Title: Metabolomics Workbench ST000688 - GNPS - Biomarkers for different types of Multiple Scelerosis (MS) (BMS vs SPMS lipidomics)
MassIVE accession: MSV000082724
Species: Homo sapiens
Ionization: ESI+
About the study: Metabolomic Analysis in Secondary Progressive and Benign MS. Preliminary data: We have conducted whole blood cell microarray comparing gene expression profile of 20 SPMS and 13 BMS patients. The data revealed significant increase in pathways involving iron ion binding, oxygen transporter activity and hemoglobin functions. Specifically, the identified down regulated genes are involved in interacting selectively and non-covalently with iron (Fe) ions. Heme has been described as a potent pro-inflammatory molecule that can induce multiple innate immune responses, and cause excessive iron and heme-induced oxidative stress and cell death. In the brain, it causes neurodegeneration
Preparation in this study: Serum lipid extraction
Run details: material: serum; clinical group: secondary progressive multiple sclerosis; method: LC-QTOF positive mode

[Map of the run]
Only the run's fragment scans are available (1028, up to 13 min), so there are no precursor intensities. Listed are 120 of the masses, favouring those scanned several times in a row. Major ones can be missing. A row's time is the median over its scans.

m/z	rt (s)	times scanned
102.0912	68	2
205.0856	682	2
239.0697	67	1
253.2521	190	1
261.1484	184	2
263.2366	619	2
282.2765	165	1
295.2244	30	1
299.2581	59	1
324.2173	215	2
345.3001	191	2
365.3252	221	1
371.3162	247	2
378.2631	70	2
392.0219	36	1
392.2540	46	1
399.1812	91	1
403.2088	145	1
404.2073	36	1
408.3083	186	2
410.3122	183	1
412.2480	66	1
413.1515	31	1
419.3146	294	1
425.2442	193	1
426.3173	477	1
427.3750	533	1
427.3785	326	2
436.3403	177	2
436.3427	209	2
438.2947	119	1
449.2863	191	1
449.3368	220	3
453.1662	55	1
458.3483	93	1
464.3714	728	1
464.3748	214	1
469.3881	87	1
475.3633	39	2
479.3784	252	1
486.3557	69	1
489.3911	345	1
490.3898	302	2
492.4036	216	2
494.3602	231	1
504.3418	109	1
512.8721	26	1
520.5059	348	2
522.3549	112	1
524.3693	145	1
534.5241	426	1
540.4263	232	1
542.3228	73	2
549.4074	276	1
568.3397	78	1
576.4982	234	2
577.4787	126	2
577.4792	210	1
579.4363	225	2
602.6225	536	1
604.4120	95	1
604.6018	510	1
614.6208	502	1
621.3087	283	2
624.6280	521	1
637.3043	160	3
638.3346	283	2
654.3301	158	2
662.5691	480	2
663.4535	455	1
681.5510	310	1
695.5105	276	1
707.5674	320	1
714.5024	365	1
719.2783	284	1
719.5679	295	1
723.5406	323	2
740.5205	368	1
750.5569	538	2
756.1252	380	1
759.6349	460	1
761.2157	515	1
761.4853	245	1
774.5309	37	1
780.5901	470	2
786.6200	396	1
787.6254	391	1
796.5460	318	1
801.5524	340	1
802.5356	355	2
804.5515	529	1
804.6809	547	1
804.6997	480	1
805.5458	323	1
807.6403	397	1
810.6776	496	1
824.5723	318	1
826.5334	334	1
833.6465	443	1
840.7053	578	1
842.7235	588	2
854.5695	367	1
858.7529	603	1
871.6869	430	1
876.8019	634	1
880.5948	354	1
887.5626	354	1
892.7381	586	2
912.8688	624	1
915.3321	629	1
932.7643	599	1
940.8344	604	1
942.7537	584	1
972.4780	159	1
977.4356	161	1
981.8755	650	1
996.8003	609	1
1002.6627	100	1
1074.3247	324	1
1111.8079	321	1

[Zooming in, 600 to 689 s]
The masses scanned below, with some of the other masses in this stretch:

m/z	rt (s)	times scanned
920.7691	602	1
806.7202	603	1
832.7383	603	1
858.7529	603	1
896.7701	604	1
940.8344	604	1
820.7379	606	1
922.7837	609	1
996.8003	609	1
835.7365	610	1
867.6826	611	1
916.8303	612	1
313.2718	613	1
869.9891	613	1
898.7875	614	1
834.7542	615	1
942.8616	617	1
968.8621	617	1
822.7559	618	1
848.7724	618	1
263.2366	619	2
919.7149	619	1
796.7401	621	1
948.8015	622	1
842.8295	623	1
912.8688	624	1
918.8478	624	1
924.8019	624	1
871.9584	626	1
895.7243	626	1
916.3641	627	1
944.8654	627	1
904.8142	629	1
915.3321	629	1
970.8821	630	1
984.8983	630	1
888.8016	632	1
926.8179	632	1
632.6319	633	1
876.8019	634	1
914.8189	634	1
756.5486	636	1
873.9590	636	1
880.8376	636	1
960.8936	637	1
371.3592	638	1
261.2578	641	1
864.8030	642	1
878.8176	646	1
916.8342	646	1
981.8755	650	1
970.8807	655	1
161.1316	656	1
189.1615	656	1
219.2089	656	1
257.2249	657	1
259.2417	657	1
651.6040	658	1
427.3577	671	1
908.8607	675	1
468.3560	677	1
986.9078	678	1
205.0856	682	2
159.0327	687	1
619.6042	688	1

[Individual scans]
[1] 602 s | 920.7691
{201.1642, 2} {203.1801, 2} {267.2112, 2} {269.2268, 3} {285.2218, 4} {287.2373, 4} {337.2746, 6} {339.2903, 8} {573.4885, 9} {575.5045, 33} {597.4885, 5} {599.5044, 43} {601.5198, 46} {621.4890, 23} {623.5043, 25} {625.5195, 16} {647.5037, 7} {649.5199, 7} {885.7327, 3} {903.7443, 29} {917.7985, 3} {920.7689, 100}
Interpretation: Level 3: TG 56:8 | C59H98O6 | [M+NH4]+.
Peak assignments:
  m/z 201.1642 C15H21+
  m/z 203.1801 C15H23+
  m/z 267.2112 C20H27+
  m/z 269.2268 C20H29+
  m/z 285.2218 C20H29O+
  m/z 287.2373 C20H31O+
  m/z 337.2746 C21H37O3+
  m/z 339.2903 C21H39O3+
  m/z 573.4885 C37H65O4+
  m/z 575.5045 C37H67O4+
  m/z 597.4885 C39H65O4+
  m/z 599.5044 C39H67O4+
  m/z 601.5198 C39H69O4+
  m/z 621.4890 C41H65O4+
  m/z 623.5043 C41H67O4+
  m/z 625.5195 C41H69O4+
  m/z 647.5037 C43H67O4+
  m/z 649.5199 C43H69O4+
  m/z 885.7327 C59H97O5+ (loss of H2O + NH3)
  m/z 903.7443 C59H99O6+ (loss of NH3)
  m/z 920.7689 C59H102NO6+ (precursor)

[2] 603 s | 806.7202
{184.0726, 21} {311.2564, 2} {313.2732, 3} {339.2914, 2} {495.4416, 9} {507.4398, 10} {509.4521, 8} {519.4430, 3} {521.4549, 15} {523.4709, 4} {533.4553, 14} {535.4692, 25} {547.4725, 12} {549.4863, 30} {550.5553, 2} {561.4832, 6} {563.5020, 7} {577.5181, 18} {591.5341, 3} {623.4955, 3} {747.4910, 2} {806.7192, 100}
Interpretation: Lipid: TG 47:2 (C50H92O6, [M+NH4]+). Sum composition; the individual chains are not resolved.
Peak assignments:
  m/z 311.2564 C19H35O3+
  m/z 313.2732 C19H37O3+
  m/z 495.4416 C31H59O4+
  m/z 507.4398 C32H59O4+
  m/z 519.4430 C33H59O4+
  m/z 521.4549 C33H61O4+
  m/z 523.4709 C33H63O4+
  m/z 533.4553 C34H61O4+
  m/z 535.4692 C34H63O4+
  m/z 547.4725 C35H63O4+
  m/z 549.4863 C35H65O4+
  m/z 550.5553 C36H72NO2+
  m/z 561.4832 C36H65O4+
  m/z 563.5020 C36H67O4+
  m/z 577.5181 C37H69O4+
  m/z 591.5341 C38H71O4+
  m/z 806.7192 C50H96NO6+ (precursor)

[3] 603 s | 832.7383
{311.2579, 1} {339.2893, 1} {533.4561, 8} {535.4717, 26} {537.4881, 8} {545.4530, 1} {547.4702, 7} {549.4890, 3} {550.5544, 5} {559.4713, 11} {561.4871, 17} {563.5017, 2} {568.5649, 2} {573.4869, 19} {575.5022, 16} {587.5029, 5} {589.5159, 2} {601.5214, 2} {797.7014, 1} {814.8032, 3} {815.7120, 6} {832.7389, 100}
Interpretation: The ion is C52H98NO6+. Class: Glycerolipids.
Peak assignments:
  m/z 311.2579 C19H35O3+
  m/z 339.2893 C21H39O3+
  m/z 533.4561 C34H61O4+
  m/z 535.4717 C34H63O4+
  m/z 537.4881 C34H65O4+
  m/z 545.4530 C35H61O4+
  m/z 547.4702 C35H63O4+
  m/z 549.4890 C35H65O4+
  m/z 550.5544 C36H72NO2+
  m/z 559.4713 C36H63O4+
  m/z 561.4871 C36H65O4+
  m/z 563.5017 C36H67O4+
  m/z 568.5649 C36H74NO3+
  m/z 573.4869 C37H65O4+
  m/z 575.5022 C37H67O4+
  m/z 587.5029 C38H67O4+
  m/z 589.5159 C38H69O4+
  m/z 601.5214 C39H69O4+
  m/z 797.7014 C52H93O5+ (loss of H2O + NH3)
  m/z 815.7120 C52H95O6+ (loss of NH3)
  m/z 832.7389 C52H98NO6+ (precursor)

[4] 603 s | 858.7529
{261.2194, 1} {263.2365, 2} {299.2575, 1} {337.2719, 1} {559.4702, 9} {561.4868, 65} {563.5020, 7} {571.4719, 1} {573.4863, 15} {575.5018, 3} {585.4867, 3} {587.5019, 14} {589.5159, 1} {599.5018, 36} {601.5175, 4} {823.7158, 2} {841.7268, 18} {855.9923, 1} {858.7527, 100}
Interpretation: Lipid: TG 51:4 (C54H96O6, [M+NH4]+). Sum composition; the individual chains are not resolved.
Peak assignments:
  m/z 559.4702 C36H63O4+
  m/z 561.4868 C36H65O4+
  m/z 563.5020 C36H67O4+
  m/z 573.4863 C37H65O4+
  m/z 575.5018 C37H67O4+
  m/z 585.4867 C38H65O4+
  m/z 587.5019 C38H67O4+
  m/z 599.5018 C39H67O4+
  m/z 601.5175 C39H69O4+
  m/z 841.7268 C54H97O6+ (loss of NH3)
  m/z 858.7527 C54H100NO6+ (precursor)

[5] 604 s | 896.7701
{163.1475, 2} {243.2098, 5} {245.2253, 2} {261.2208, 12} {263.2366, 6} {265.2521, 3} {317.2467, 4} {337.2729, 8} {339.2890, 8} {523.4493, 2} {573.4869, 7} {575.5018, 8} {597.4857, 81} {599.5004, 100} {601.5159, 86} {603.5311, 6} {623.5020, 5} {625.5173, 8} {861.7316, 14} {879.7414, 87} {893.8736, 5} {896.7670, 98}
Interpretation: [M+NH4]+ of TG 54:6, C57H98O6 (rule-based lipid annotation). Only the total of carbons and double bonds is known.
Peak assignments:
  m/z 243.2098 C18H27+
  m/z 261.2208 C18H29O+
  m/z 263.2366 C18H31O+
  m/z 337.2729 C21H37O3+
  m/z 339.2890 C21H39O3+
  m/z 573.4869 C37H65O4+
  m/z 575.5018 C37H67O4+
  m/z 597.4857 C39H65O4+
  m/z 599.5004 C39H67O4+
  m/z 601.5159 C39H69O4+
  m/z 603.5311 C39H71O4+
  m/z 623.5020 C41H67O4+
  m/z 625.5173 C41H69O4+
  m/z 861.7316 C57H97O5+ (loss of H2O + NH3)
  m/z 879.7414 C57H99O6+ (loss of NH3)
  m/z 896.7670 C57H102NO6+ (precursor)

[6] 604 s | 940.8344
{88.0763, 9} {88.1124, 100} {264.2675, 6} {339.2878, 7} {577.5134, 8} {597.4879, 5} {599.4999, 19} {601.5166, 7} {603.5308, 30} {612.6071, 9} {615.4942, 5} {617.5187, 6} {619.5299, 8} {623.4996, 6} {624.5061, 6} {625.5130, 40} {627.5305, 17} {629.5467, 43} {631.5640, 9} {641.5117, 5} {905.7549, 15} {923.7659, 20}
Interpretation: The ion is C60H110NO6+.
Peak assignments:
  m/z 264.2675 C18H34N+
  m/z 339.2878 C21H39O3+
  m/z 597.4879 C39H65O4+
  m/z 599.4999 C39H67O4+
  m/z 601.5166 C39H69O4+
  m/z 603.5308 C39H71O4+
  m/z 612.6071 C42H78NO+
  m/z 615.4942 C39H67O5+
  m/z 619.5299 C39H71O5+
  m/z 627.5305 C41H71O4+
  m/z 629.5467 C41H73O4+
  m/z 631.5640 C41H75O4+
  m/z 641.5117 C41H69O5+

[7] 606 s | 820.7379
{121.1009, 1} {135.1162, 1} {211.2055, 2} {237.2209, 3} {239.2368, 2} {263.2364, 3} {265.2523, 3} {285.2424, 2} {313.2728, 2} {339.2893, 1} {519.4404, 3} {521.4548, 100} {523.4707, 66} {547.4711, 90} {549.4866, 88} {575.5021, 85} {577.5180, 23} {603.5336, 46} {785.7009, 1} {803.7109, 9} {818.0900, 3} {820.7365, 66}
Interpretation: Level 3: TG 48:2 | C51H94O6 | [M+NH4]+.
Peak assignments:
  m/z 521.4548 C33H61O4+
  m/z 523.4707 C33H63O4+
  m/z 547.4711 C35H63O4+
  m/z 549.4866 C35H65O4+
  m/z 575.5021 C37H67O4+
  m/z 577.5180 C37H69O4+
  m/z 603.5336 C39H71O4+
  m/z 803.7109 C51H95O6+ (loss of NH3)
  m/z 820.7365 C51H98NO6+ (precursor)

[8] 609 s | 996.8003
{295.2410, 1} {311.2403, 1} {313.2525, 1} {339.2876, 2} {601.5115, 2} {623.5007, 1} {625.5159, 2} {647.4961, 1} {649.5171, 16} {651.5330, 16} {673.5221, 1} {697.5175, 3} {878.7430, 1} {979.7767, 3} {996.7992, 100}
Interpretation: triacylglycerol; TG 62:12; C65H102O6; [M+NH4]+.
Peak assignments:
  m/z 295.2410 C22H31+
  m/z 313.2525 C22H33O+
  m/z 339.2876 C21H39O3+
  m/z 623.5007 C41H67O4+
  m/z 625.5159 C41H69O4+
  m/z 649.5171 C43H69O4+
  m/z 651.5330 C43H71O4+
  m/z 673.5221 C45H69O4+
  m/z 697.5175 C47H69O4+
  m/z 979.7767 C65H103O6+ (loss of NH3)
  m/z 996.7992 C65H106NO6+ (precursor)

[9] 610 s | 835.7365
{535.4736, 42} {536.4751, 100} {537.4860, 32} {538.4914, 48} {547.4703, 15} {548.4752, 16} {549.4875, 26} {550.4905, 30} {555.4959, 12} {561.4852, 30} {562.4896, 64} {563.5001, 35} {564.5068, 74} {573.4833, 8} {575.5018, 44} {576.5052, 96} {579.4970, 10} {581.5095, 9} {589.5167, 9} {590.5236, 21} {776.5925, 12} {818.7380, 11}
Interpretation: Ion formula probably C52H99O7+.
Peak assignments:
  m/z 535.4736 C34H63O4+
  m/z 537.4860 C34H65O4+
  m/z 547.4703 C35H63O4+
  m/z 549.4875 C35H65O4+
  m/z 555.4959 C34H67O5+
  m/z 561.4852 C36H65O4+
  m/z 563.5001 C36H67O4+
  m/z 575.5018 C37H67O4+
  m/z 579.4970 C36H67O5+
  m/z 581.5095 C36H69O5+
  m/z 589.5167 C38H69O4+
  m/z 590.5236 C38H70O4+•
  m/z 818.7380 C52H98O6+•

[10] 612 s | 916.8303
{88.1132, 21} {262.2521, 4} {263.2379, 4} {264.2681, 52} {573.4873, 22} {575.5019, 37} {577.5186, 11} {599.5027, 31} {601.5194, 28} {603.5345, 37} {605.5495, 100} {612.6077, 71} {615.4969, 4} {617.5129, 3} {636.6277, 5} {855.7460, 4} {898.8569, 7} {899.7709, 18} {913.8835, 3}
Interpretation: The ion is C58H110NO6+. This scan alone may not settle the call.
Peak assignments:
  m/z 262.2521 C18H32N+
  m/z 264.2681 C18H34N+
  m/z 573.4873 C37H65O4+
  m/z 575.5019 C37H67O4+
  m/z 577.5186 C37H69O4+
  m/z 601.5194 C39H69O4+
  m/z 603.5345 C39H71O4+
  m/z 605.5495 C39H73O4+
  m/z 612.6077 C42H78NO+
  m/z 636.6277 C41H82NO3+

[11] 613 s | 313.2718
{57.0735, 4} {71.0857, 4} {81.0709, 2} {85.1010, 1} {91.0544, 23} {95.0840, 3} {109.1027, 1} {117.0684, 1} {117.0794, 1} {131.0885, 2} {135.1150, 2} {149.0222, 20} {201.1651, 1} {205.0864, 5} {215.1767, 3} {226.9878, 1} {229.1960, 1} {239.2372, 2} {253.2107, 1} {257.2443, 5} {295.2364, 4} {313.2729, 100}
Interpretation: Small ions: 91.0544 C7H7+, 85.1010 C6H13+, 81.0709 C6H9+, 71.0857 C5H11+. Often a marker: 91.0544 (benzyl or tropylium); isomers are possible.

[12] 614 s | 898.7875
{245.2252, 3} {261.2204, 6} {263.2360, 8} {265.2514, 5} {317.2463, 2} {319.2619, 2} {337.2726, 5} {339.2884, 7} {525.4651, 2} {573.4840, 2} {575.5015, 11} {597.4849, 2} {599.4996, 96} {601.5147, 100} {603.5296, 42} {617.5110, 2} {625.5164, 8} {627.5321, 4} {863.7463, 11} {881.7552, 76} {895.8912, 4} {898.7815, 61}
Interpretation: [M+NH4]+ of TG 54:5, C57H100O6 (rule-based lipid annotation). Only the total of carbons and double bonds is known.
Peak assignments:
  m/z 261.2204 C18H29O+
  m/z 263.2360 C18H31O+
  m/z 265.2514 C18H33O+
  m/z 337.2726 C21H37O3+
  m/z 339.2884 C21H39O3+
  m/z 575.5015 C37H67O4+
  m/z 599.4996 C39H67O4+
  m/z 601.5147 C39H69O4+
  m/z 625.5164 C41H69O4+
  m/z 863.7463 C57H99O5+ (loss of H2O + NH3)
  m/z 881.7552 C57H101O6+ (loss of NH3)
  m/z 898.7815 C57H104NO6+ (precursor)

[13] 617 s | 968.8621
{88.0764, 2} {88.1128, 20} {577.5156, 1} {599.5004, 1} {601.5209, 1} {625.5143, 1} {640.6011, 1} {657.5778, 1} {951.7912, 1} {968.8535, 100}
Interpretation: Small ions: 88.1128 C5H14N+, 88.0764 C4H10NO+.

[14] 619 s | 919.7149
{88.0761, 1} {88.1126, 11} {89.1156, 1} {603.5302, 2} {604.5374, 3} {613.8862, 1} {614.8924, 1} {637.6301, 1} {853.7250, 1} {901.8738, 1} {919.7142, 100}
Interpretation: Appears at about the same time as scan 12, and the two masses fit one molecule, C57H100O6, as [M+NH4]+ there and [M+K]+ here. So this ion is probably C57H100KO6+.

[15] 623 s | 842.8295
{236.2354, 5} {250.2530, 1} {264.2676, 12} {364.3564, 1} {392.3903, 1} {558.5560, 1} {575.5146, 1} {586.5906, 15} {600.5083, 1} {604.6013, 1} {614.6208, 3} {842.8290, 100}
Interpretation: A weak lead: Cer 56:3;O2, C56H107NO3, [M+H]+.
Peak assignments:
  m/z 236.2354 C16H30N+
  m/z 264.2676 C18H34N+
  m/z 364.3564 C24H46NO+
  m/z 392.3903 C26H50NO+
  m/z 586.5906 C40H76NO+
  m/z 604.6013 C40H78NO2+
  m/z 614.6208 C42H80NO+
  m/z 842.8290 C56H108NO3+ (precursor)

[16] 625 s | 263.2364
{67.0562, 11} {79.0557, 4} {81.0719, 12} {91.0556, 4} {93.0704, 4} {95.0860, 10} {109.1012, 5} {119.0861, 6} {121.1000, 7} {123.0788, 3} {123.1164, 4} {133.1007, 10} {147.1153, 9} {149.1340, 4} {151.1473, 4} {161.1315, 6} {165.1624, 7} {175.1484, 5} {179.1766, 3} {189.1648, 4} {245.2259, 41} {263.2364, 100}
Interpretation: The ion is C18H31O+. Class: Fatty Acyls.
Peak assignments:
  m/z 93.0704 C7H9+
  m/z 95.0860 C7H11+
  m/z 109.1012 C8H13+
  m/z 119.0861 C9H11+
  m/z 121.1000 C9H13+
  m/z 123.1164 C9H15+
  m/z 133.1007 C10H13+
  m/z 151.1473 C11H19+
  m/z 161.1315 C12H17+
  m/z 175.1484 C13H19+ (loss of C5H12O)
  m/z 189.1648 C14H21+ (loss of C4H10O)
  m/z 245.2259 C18H29+ (loss of H2O)
  m/z 263.2364 C18H31O+ (precursor)

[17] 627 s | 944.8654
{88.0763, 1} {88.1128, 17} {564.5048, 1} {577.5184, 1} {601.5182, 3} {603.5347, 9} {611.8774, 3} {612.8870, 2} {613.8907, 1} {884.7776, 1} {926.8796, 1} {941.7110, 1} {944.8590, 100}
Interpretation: Ion formula probably C60H114NO6+.
Peak assignments:
  m/z 577.5184 C37H69O4+
  m/z 601.5182 C39H69O4+
  m/z 603.5347 C39H71O4+
  m/z 944.8590 C60H114NO6+ (precursor)

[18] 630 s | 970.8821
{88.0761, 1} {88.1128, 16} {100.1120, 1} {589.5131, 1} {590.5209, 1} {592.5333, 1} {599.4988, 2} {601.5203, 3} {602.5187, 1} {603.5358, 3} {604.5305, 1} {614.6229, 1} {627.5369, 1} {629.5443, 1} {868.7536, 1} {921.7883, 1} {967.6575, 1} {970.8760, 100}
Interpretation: Ion formula probably C62H116NO6+.
Peak assignments:
  m/z 599.4988 C39H67O4+
  m/z 601.5203 C39H69O4+
  m/z 603.5358 C39H71O4+
  m/z 604.5305 C38H70NO4+
  m/z 614.6229 C42H80NO+
  m/z 627.5369 C41H71O4+
  m/z 970.8760 C62H116NO6+ (precursor)

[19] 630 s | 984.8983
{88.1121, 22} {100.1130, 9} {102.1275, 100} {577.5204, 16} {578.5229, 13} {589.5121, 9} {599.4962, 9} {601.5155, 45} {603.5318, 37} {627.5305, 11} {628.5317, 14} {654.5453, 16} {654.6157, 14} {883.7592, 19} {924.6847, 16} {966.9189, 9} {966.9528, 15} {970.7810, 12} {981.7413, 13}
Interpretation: The ion is C63H118NO6+. Class: Glycerolipids.
Peak assignments:
  m/z 577.5204 C37H69O4+
  m/z 601.5155 C39H69O4+
  m/z 603.5318 C39H71O4+
  m/z 627.5305 C41H71O4+
  m/z 628.5317 C40H70NO4+
  m/z 654.6157 C44H80NO2+

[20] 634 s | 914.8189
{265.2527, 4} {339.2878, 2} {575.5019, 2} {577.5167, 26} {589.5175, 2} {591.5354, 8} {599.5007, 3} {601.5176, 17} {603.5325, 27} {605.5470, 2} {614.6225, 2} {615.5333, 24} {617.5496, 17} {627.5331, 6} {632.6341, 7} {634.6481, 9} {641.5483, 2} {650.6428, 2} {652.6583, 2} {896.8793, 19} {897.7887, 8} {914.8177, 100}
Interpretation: The ion is C58H108NO6+. Class: Glycerolipids.
Peak assignments:
  m/z 265.2527 C18H33O+
  m/z 339.2878 C21H39O3+
  m/z 575.5019 C37H67O4+
  m/z 577.5167 C37H69O4+
  m/z 589.5175 C38H69O4+
  m/z 591.5354 C38H71O4+
  m/z 599.5007 C39H67O4+
  m/z 601.5176 C39H69O4+
  m/z 603.5325 C39H71O4+
  m/z 605.5470 C39H73O4+
  m/z 614.6225 C42H80NO+
  m/z 615.5333 C40H71O4+
  m/z 617.5496 C40H73O4+
  m/z 627.5331 C41H71O4+
  m/z 632.6341 C42H82NO2+
  m/z 634.6481 C42H84NO2+
  m/z 641.5483 C42H73O4+
  m/z 650.6428 C42H84NO3+
  m/z 652.6583 C42H86NO3+
  m/z 897.7887 C58H105O6+ (loss of NH3)
  m/z 914.8177 C58H108NO6+ (precursor)

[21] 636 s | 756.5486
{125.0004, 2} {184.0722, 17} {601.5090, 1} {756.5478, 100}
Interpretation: Ion C42H79NO8P+, likely [M+H]+ of C42H78NO8P; structure open.
Peak assignments:
  m/z 125.0004 C2H6O4P+
  m/z 184.0722 C5H15NO4P+
  m/z 756.5478 C42H79NO8P+ (precursor)

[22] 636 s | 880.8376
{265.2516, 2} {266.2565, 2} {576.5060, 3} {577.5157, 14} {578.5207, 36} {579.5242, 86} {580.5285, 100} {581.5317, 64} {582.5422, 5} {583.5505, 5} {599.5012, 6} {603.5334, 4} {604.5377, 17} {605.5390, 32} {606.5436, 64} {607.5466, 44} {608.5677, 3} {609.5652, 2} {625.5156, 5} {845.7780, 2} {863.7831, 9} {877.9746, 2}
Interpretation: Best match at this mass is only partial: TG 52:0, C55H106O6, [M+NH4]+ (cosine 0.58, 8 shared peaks).

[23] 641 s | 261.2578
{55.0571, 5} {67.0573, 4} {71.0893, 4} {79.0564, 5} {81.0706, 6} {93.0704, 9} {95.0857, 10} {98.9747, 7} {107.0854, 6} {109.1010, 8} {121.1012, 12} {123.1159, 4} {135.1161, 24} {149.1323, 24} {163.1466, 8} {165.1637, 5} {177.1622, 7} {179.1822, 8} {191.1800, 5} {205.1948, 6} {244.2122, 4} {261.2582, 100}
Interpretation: The ion is C19H33+. Class: Unsaturated hydrocarbons.
Peak assignments:
  m/z 81.0706 C6H9+
  m/z 93.0704 C7H9+
  m/z 95.0857 C7H11+
  m/z 107.0854 C8H11+
  m/z 109.1010 C8H13+
  m/z 121.1012 C9H13+
  m/z 123.1159 C9H15+
  m/z 135.1161 C10H15+
  m/z 149.1323 C11H17+
  m/z 165.1637 C12H21+ (loss of C7H12)
  m/z 191.1800 C14H23+ (loss of C5H10)
  m/z 205.1948 C15H25+ (loss of C4H8)
  m/z 261.2582 C19H33+ (precursor)

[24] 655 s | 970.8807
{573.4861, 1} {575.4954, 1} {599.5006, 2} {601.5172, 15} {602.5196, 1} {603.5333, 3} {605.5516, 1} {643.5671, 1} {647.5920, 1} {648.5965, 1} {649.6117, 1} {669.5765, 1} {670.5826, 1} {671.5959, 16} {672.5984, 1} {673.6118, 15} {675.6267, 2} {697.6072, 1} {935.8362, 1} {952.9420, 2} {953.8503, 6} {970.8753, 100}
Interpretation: [M+NH4]+ of TG 59:4, C62H112O6 (rule-based lipid annotation). Only the total of carbons and double bonds is known.
Peak assignments:
  m/z 573.4861 C37H65O4+
  m/z 599.5006 C39H67O4+
  m/z 601.5172 C39H69O4+
  m/z 603.5333 C39H71O4+
  m/z 643.5671 C42H75O4+
  m/z 649.6117 C42H81O4+
  m/z 671.5959 C44H79O4+
  m/z 673.6118 C44H81O4+
  m/z 675.6267 C44H83O4+
  m/z 935.8362 C62H111O5+ (loss of H2O + NH3)
  m/z 953.8503 C62H113O6+ (loss of NH3)
  m/z 970.8753 C62H116NO6+ (precursor)

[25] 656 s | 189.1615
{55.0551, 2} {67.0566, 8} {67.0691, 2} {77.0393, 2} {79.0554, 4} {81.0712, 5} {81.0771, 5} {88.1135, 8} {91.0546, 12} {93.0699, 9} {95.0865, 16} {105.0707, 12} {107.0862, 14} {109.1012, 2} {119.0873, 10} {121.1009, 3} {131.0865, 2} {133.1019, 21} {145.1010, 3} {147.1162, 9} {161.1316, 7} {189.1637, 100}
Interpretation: The ion is C14H21+.
Peak assignments:
  m/z 55.0551 C4H7+
  m/z 77.0393 C6H5+
  m/z 91.0546 C7H7+ (loss of C7H14)
  m/z 93.0699 C7H9+ (loss of C7H12)
  m/z 95.0865 C7H11+ (loss of C7H10)
  m/z 105.0707 C8H9+ (loss of C6H12)
  m/z 107.0862 C8H11+ (loss of C6H10)
  m/z 109.1012 C8H13+ (loss of C6H8)
  m/z 121.1009 C9H13+ (loss of C5H8)
  m/z 131.0865 C10H11+ (loss of C4H10)
  m/z 133.1019 C10H13+ (loss of C4H8)
  m/z 145.1010 C11H13+ (loss of C3H8)
  m/z 147.1162 C11H15+ (loss of C3H6)
  m/z 161.1316 C12H17+ (loss of C2H4)
  m/z 189.1637 C14H21+ (precursor)

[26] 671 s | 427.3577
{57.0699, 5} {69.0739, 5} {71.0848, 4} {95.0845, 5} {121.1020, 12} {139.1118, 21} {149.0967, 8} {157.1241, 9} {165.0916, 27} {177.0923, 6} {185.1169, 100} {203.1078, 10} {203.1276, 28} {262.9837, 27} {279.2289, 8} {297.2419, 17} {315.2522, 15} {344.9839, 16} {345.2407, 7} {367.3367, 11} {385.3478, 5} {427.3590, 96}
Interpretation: Ion formula probably C29H47O2+. The call may need more than this one scan.

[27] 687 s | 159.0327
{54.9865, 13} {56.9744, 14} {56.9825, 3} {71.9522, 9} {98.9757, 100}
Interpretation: Reads as inorganic or metal-containing ion.

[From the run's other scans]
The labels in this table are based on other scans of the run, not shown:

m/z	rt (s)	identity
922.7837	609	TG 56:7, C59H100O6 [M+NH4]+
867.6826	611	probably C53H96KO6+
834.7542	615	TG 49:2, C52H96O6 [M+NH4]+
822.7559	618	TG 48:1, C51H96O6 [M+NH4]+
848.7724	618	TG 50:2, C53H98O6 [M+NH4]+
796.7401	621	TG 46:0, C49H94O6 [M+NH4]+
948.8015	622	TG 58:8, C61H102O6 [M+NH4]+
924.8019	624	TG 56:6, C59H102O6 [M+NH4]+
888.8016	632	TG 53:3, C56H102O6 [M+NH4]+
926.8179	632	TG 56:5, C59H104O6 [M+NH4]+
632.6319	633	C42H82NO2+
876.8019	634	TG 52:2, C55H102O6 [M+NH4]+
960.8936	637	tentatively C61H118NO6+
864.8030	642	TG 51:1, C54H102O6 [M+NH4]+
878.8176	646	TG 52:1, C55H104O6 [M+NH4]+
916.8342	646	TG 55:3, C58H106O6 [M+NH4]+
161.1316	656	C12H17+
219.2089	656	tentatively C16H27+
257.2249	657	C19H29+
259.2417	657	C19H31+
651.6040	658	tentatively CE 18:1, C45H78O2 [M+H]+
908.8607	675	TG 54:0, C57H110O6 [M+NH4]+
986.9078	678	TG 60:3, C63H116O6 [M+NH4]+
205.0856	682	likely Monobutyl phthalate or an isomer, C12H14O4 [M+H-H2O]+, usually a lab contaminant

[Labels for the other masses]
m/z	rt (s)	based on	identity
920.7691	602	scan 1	TG 56:8, C59H98O6 [M+NH4]+
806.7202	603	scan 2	TG 47:2, C50H92O6 [M+NH4]+
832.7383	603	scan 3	C52H98NO6+
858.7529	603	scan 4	TG 51:4, C54H96O6 [M+NH4]+
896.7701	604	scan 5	TG 54:6, C57H98O6 [M+NH4]+
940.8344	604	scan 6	C60H110NO6+
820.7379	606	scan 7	TG 48:2, C51H94O6 [M+NH4]+
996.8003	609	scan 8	TG 62:12, C65H102O6 [M+NH4]+
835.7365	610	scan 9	tentatively C52H99O7+
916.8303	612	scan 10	probably C58H110NO6+
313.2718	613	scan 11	not assigned
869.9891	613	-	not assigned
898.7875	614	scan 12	TG 54:5, C57H100O6 [M+NH4]+
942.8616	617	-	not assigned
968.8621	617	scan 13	not assigned
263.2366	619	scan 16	C18H31O+
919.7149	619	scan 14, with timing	probably [M+K]+ of the molecule that gives 898.7875 (TG 54:5)
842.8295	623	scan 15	tentatively Cer 56:3;O2, C56H107NO3 [M+H]+
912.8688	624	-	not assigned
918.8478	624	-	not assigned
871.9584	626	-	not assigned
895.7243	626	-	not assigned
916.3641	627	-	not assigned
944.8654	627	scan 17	tentatively C60H114NO6+
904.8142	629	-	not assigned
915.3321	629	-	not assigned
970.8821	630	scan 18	tentatively C62H116NO6+
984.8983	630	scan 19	C63H118NO6+
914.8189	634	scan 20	C58H108NO6+
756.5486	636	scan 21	probably C42H78NO8P [M+H]+
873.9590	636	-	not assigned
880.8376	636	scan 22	not assigned
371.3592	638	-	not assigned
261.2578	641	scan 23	C19H33+
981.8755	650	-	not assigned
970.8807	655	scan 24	TG 59:4, C62H112O6 [M+NH4]+
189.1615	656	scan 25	C14H21+
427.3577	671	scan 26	tentatively C29H47O2+
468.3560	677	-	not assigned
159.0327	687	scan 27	probably an inorganic or metal-containing ion
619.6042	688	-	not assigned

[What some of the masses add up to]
- At 614 s, 2 masses probably come from one molecule, TG 54:5 (C57H100O6): 898.7875 [M+NH4]+ and 919.7149 [M+K]+.